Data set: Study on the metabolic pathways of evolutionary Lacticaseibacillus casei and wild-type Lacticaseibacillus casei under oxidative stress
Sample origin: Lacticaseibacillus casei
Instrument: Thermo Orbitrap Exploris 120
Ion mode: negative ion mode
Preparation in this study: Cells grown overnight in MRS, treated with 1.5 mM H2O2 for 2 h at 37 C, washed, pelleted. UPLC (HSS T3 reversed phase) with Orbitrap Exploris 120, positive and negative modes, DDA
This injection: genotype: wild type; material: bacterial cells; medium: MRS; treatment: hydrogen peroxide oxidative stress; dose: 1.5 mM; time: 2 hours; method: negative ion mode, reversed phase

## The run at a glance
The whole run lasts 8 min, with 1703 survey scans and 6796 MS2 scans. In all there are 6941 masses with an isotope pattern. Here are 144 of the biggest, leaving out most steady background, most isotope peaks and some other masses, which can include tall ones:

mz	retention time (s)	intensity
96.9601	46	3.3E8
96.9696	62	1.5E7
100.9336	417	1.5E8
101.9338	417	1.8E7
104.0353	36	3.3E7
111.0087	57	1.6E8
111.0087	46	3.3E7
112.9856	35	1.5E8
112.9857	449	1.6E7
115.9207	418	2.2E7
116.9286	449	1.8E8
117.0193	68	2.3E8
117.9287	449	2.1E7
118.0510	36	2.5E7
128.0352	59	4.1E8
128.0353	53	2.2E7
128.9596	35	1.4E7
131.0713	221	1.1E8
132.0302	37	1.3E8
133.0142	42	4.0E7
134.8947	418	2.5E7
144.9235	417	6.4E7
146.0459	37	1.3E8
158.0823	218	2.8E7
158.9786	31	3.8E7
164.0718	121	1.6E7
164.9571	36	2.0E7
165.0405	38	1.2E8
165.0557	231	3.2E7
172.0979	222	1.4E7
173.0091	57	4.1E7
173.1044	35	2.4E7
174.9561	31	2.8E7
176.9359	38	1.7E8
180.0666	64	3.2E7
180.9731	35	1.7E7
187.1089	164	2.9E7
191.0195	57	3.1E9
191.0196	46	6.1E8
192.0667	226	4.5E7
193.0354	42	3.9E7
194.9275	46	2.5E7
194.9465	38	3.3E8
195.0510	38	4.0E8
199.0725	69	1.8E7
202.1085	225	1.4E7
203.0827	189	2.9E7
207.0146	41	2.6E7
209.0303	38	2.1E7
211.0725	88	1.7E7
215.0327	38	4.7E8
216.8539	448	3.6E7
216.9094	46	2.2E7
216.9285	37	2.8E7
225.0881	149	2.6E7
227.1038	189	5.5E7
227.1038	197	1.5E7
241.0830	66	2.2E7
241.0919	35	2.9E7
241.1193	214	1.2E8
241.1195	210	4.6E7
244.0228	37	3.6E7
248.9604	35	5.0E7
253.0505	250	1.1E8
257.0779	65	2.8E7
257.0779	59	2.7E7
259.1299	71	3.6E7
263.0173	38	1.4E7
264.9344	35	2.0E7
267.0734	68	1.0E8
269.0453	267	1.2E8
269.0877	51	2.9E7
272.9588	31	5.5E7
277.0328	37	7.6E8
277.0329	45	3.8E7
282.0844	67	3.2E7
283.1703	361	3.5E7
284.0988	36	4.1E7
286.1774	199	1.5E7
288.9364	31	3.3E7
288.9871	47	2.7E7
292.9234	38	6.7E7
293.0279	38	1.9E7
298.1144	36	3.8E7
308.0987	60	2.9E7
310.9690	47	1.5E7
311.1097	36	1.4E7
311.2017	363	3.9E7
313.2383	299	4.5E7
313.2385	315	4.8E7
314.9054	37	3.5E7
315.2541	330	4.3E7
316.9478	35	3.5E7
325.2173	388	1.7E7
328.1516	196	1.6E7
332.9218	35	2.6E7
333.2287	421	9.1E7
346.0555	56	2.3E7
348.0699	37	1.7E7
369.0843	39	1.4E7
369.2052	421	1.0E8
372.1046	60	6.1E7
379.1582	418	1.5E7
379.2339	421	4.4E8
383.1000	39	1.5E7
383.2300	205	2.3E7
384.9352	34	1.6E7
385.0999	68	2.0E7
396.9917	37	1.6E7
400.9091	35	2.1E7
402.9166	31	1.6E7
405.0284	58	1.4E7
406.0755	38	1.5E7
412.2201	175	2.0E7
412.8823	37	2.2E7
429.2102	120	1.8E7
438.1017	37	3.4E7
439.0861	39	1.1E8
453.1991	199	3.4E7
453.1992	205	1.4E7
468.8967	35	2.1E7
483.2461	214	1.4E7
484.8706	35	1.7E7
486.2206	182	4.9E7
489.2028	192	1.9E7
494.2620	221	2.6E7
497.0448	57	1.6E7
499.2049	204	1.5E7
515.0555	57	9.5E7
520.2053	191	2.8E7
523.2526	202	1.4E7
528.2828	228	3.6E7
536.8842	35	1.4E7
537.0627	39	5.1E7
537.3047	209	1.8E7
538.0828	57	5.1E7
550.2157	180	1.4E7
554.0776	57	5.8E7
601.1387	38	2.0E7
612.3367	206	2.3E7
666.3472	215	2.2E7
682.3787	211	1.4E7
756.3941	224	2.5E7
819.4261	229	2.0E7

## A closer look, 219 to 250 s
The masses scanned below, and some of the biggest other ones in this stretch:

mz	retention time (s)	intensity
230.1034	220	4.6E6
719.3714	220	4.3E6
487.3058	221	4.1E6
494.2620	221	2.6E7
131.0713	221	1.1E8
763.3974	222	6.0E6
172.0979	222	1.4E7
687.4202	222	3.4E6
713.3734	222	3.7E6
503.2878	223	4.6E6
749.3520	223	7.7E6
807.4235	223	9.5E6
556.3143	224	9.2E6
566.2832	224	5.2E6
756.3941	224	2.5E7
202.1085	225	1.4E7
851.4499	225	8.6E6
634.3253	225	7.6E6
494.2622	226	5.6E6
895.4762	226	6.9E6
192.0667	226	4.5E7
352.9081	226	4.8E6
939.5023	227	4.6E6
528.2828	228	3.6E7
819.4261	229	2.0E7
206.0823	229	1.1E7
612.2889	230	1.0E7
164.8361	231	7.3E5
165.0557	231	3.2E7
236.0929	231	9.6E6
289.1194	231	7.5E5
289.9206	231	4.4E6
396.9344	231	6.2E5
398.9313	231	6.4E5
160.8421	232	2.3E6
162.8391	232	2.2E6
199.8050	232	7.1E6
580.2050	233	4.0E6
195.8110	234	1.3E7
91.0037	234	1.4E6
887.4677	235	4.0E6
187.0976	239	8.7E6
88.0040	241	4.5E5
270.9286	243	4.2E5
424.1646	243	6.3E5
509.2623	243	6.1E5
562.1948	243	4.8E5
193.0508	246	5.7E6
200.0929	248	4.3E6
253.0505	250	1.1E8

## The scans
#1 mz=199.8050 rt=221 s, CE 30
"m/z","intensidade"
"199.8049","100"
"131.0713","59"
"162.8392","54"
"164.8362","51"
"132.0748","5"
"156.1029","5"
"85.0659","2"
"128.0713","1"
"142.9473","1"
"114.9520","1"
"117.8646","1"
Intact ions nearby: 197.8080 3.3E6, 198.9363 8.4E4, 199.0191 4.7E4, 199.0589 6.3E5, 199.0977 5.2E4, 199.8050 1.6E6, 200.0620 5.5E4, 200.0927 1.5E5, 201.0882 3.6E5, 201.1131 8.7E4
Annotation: No formula scored well. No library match.

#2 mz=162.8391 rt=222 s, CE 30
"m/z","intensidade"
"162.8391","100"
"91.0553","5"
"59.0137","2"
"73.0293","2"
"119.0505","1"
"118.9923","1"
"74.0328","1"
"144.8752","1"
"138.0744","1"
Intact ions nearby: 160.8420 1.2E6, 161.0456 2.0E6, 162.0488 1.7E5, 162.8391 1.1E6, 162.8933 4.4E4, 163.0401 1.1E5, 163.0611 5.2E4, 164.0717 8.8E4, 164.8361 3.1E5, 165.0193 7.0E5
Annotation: No formula scored well. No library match.

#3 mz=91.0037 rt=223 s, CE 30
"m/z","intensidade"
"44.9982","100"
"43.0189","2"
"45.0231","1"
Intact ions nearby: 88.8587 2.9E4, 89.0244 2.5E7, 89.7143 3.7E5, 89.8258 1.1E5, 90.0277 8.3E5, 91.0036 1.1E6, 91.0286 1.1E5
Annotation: Composition C2H3O4-; not identified further. A better scan would help confirm this.
Fragment ions: m/z 44.9982 CHO2- loss of CH2O2

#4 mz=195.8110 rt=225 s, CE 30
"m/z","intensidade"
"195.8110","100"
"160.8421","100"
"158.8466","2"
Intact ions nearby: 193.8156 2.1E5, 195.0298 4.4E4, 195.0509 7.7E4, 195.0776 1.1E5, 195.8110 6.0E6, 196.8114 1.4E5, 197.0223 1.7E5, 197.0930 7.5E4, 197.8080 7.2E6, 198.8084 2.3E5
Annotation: Likely inorganic or metal-containing ion.

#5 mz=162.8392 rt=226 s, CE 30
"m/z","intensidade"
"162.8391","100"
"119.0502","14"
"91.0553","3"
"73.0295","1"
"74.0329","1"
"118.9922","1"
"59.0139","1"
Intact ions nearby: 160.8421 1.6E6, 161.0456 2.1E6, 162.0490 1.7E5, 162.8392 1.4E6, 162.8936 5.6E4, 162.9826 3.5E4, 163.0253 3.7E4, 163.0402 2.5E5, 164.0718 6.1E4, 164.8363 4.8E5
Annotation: No formula scored well. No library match.

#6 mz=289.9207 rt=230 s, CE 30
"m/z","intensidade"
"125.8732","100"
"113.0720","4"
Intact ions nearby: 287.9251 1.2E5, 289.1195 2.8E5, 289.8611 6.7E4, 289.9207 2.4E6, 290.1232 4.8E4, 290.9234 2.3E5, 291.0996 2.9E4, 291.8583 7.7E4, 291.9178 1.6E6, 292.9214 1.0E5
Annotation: Likely inorganic or metal-containing ion.

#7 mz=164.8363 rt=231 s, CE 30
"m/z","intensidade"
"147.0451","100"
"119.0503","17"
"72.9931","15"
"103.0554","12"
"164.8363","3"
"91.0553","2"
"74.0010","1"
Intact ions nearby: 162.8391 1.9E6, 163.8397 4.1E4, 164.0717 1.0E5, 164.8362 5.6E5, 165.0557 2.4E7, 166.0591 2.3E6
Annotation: No formula scored well. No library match. The spectrum may be mixed.

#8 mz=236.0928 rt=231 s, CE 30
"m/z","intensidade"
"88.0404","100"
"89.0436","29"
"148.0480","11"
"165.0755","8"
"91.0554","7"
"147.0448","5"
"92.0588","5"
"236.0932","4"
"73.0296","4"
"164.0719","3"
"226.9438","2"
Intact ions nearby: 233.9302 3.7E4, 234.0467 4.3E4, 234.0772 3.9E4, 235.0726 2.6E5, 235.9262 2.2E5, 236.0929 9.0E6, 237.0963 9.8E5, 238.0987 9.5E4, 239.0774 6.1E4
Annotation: Likely 1-carboxyethylphenylalanine, CC(NC(Cc1ccccc1)C(=O)O)C(=O)O (C12H15NO4, [M-H]-). Class: Carboxylic acids and derivatives.
Chance of each structure for C12H15NO4 [M-H]-: 1-carboxyethylphenylalanine, CC(NC(Cc1ccccc1)C(=O)O)C(=O)O (0.71); N-lactoyl-phenylalanine, CC(O)C(=O)NC(Cc1ccccc1)C(=O)O (0.10); something else (0.19)
Fragment ions: m/z 88.0404 C3H6NO2-; m/z 91.0554 C7H7- from *Cc1ccccc1; m/z 147.0448 C9H7O2- from *C(Cc1ccccc1)C(=O)O; m/z 236.0932 C12H14NO4- precursor

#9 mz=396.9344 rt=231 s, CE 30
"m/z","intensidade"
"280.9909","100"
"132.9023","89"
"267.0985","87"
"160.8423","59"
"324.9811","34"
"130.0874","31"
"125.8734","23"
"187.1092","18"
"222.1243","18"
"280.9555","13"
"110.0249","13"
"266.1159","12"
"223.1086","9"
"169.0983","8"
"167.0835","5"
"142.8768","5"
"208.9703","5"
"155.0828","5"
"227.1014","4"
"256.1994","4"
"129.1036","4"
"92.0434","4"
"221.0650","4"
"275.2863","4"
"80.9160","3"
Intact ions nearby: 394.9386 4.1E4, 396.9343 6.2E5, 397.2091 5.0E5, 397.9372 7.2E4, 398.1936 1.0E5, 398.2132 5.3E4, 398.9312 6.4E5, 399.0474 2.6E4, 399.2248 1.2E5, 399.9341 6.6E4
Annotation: Small ions: 169.0983 C8H13N2O2-, 155.0828 C7H11N2O2-, 130.0874 C6H12NO2-, 110.0249 C5H4NO2-. No formula scored well. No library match.

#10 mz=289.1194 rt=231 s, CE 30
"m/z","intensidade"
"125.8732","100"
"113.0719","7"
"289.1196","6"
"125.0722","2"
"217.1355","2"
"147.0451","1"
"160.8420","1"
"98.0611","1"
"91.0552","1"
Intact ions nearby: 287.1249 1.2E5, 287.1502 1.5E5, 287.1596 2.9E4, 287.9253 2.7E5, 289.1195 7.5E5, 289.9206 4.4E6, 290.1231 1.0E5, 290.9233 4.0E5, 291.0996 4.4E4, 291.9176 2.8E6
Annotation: Ion C15H17N2O4-, likely [M-H]- of C15H18N2O4; structure open. Some main peaks are unassigned, so the spectrum may be mixed.

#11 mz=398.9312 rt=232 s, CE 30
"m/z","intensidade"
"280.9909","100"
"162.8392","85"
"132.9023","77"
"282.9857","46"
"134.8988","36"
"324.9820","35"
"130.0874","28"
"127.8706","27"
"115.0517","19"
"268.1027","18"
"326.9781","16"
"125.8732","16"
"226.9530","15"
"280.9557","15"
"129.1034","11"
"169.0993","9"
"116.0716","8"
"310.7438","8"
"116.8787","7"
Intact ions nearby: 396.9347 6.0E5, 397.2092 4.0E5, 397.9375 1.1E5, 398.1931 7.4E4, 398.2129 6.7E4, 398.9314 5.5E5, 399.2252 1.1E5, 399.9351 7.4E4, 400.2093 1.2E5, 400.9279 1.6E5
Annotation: Small ions: 130.0874 C6H12NO2-, 129.1034 C6H13N2O-, 116.0716 C5H10NO2-, 115.0517 C4H7N2O2-. No formula scored well. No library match.

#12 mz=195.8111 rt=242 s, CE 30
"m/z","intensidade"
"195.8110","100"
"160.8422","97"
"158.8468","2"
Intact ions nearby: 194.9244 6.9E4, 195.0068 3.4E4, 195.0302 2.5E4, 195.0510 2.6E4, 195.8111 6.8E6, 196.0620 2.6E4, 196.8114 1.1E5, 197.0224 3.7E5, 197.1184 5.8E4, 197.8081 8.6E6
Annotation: Likely inorganic or metal-containing ion.

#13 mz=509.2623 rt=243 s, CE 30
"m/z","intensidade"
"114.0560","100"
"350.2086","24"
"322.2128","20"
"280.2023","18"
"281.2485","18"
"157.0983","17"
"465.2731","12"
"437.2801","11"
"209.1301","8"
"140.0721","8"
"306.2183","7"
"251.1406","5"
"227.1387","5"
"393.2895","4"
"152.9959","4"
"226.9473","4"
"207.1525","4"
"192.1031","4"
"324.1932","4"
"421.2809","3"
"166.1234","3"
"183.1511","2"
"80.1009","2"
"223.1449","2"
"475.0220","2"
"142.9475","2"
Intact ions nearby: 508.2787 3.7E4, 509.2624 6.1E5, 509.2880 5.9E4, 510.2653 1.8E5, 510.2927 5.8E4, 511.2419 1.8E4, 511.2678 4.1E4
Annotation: Ion C24H37N4O8-, likely [M-H]- of C24H38N4O8; structure open. Class: Carboxylic acids and derivatives.
Fragment ions: m/z 114.0560 C5H8NO2-; m/z 140.0721 C7H10NO2-; m/z 157.0983 C7H13N2O2-; m/z 209.1301 C11H17N2O2-; m/z 251.1406 C13H19N2O3-; m/z 280.2023 C15H26N3O2-; m/z 281.2485 C18H33O2-; m/z 306.2183 C17H28N3O2-; m/z 322.2128 C17H28N3O3-; m/z 350.2086 C18H28N3O4-; m/z 465.2731 C23H37N4O6- loss of CO2

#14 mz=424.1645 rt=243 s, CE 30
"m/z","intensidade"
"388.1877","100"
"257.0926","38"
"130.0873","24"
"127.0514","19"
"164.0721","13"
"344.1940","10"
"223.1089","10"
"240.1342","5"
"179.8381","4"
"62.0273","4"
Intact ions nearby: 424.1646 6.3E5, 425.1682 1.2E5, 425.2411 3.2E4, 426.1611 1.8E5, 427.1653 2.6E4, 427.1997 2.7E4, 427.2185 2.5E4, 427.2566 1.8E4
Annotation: Best ion formula, uncertain: C20H27ClN3O5-.
Fragment ions: m/z 127.0514 C5H7N2O2-; m/z 130.0873 C6H12NO2-; m/z 164.0721 C9H10NO2-; m/z 223.1089 C11H15N2O3-; m/z 257.0926 C14H13N2O3-; m/z 388.1877 C20H26N3O5- loss of HCl

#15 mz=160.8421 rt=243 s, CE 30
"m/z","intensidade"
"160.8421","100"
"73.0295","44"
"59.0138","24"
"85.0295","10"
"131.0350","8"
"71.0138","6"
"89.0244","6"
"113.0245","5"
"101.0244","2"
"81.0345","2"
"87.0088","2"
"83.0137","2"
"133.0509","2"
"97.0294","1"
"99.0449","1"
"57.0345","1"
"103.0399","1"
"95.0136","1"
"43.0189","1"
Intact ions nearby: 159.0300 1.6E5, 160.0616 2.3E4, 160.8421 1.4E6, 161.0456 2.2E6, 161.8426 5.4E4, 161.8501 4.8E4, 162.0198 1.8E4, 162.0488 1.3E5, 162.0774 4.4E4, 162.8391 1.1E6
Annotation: No formula scored well. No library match. The spectrum may be mixed.

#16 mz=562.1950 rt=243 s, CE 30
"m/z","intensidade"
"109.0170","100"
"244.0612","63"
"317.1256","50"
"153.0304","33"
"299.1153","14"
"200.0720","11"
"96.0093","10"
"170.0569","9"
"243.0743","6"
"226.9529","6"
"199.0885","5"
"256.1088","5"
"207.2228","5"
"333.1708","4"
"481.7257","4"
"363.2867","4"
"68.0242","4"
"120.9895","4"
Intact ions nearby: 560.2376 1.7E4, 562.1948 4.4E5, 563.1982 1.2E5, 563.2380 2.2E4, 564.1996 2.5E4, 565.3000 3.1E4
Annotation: Small ions: 170.0569 C6H8N3O3-, 153.0304 C6H5N2O3-, 96.0093 C4H2NO2-. Ranked ion formulas (unconfirmed): C28H28N5O8-, score 0.10. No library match.

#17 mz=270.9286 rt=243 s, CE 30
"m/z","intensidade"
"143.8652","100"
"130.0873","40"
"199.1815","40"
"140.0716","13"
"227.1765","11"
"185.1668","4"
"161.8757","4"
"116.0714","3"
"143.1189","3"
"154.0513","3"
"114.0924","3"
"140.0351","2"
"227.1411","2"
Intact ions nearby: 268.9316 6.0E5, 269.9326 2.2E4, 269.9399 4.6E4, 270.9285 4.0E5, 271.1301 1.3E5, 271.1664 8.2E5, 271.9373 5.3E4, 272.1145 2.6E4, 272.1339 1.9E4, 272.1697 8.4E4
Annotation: No formula scored well. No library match. The spectrum may be mixed.

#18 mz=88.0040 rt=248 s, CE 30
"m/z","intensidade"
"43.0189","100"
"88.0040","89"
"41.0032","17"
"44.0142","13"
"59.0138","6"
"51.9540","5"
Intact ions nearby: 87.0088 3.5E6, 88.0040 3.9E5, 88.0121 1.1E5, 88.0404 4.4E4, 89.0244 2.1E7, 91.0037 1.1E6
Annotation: Losses from the precursor: CO2 to 44.0142. Small ions: 41.0032 C2HO-. No formula scored well. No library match.

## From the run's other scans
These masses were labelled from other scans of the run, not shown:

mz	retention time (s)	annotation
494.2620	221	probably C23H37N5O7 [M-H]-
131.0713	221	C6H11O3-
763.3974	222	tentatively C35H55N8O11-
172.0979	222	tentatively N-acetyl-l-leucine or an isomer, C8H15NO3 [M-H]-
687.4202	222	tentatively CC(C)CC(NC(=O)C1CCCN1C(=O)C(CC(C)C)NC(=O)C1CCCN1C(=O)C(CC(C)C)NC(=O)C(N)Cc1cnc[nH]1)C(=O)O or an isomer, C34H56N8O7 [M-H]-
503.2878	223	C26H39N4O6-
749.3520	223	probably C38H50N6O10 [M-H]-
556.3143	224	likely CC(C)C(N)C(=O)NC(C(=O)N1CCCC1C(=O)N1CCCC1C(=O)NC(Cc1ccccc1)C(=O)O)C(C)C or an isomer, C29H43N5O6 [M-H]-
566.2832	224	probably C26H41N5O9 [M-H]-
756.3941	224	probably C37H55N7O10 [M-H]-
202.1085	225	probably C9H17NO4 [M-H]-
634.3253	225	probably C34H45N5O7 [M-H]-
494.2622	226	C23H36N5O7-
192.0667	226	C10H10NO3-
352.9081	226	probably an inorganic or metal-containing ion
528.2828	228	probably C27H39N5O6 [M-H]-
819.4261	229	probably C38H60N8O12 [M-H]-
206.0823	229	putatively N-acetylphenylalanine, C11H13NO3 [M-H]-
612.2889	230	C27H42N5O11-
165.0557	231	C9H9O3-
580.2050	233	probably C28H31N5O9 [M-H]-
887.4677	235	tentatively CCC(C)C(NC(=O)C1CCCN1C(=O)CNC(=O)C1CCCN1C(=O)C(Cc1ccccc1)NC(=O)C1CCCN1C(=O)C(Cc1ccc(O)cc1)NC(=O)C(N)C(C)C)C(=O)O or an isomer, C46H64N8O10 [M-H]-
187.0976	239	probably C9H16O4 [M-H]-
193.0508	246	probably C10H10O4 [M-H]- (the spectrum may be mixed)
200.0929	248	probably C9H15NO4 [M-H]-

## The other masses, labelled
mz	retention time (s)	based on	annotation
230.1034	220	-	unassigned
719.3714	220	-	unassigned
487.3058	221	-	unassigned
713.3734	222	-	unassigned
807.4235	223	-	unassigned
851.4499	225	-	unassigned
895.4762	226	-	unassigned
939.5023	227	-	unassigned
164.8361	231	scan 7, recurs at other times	unassigned (perhaps background, or a peak's tail)
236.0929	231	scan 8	likely 1-carboxyethylphenylalanine, C12H15NO4 [M-H]-
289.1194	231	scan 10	probably C15H18N2O4 [M-H]- (the spectrum may be mixed)
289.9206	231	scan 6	probably an inorganic or metal-containing ion
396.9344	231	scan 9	unassigned
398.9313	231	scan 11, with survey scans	probably an isotope peak of 396.9344
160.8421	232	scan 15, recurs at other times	unassigned (perhaps background, or a peak's tail)
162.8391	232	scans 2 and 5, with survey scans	probably an isotope peak of 160.8421
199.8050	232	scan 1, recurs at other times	unassigned (perhaps background, or a peak's tail)
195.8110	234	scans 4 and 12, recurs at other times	probably an inorganic or metal-containing ion (perhaps background, or a peak's tail)
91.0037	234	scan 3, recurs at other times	probably C2H3O4- (perhaps background, or a peak's tail)
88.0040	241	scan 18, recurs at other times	unassigned (perhaps background, or a peak's tail)
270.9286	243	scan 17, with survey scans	probably an isotope peak of 268.9316
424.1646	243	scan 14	tentatively C20H27ClN3O5-
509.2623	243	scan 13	probably C24H38N4O8 [M-H]-
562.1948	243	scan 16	unassigned
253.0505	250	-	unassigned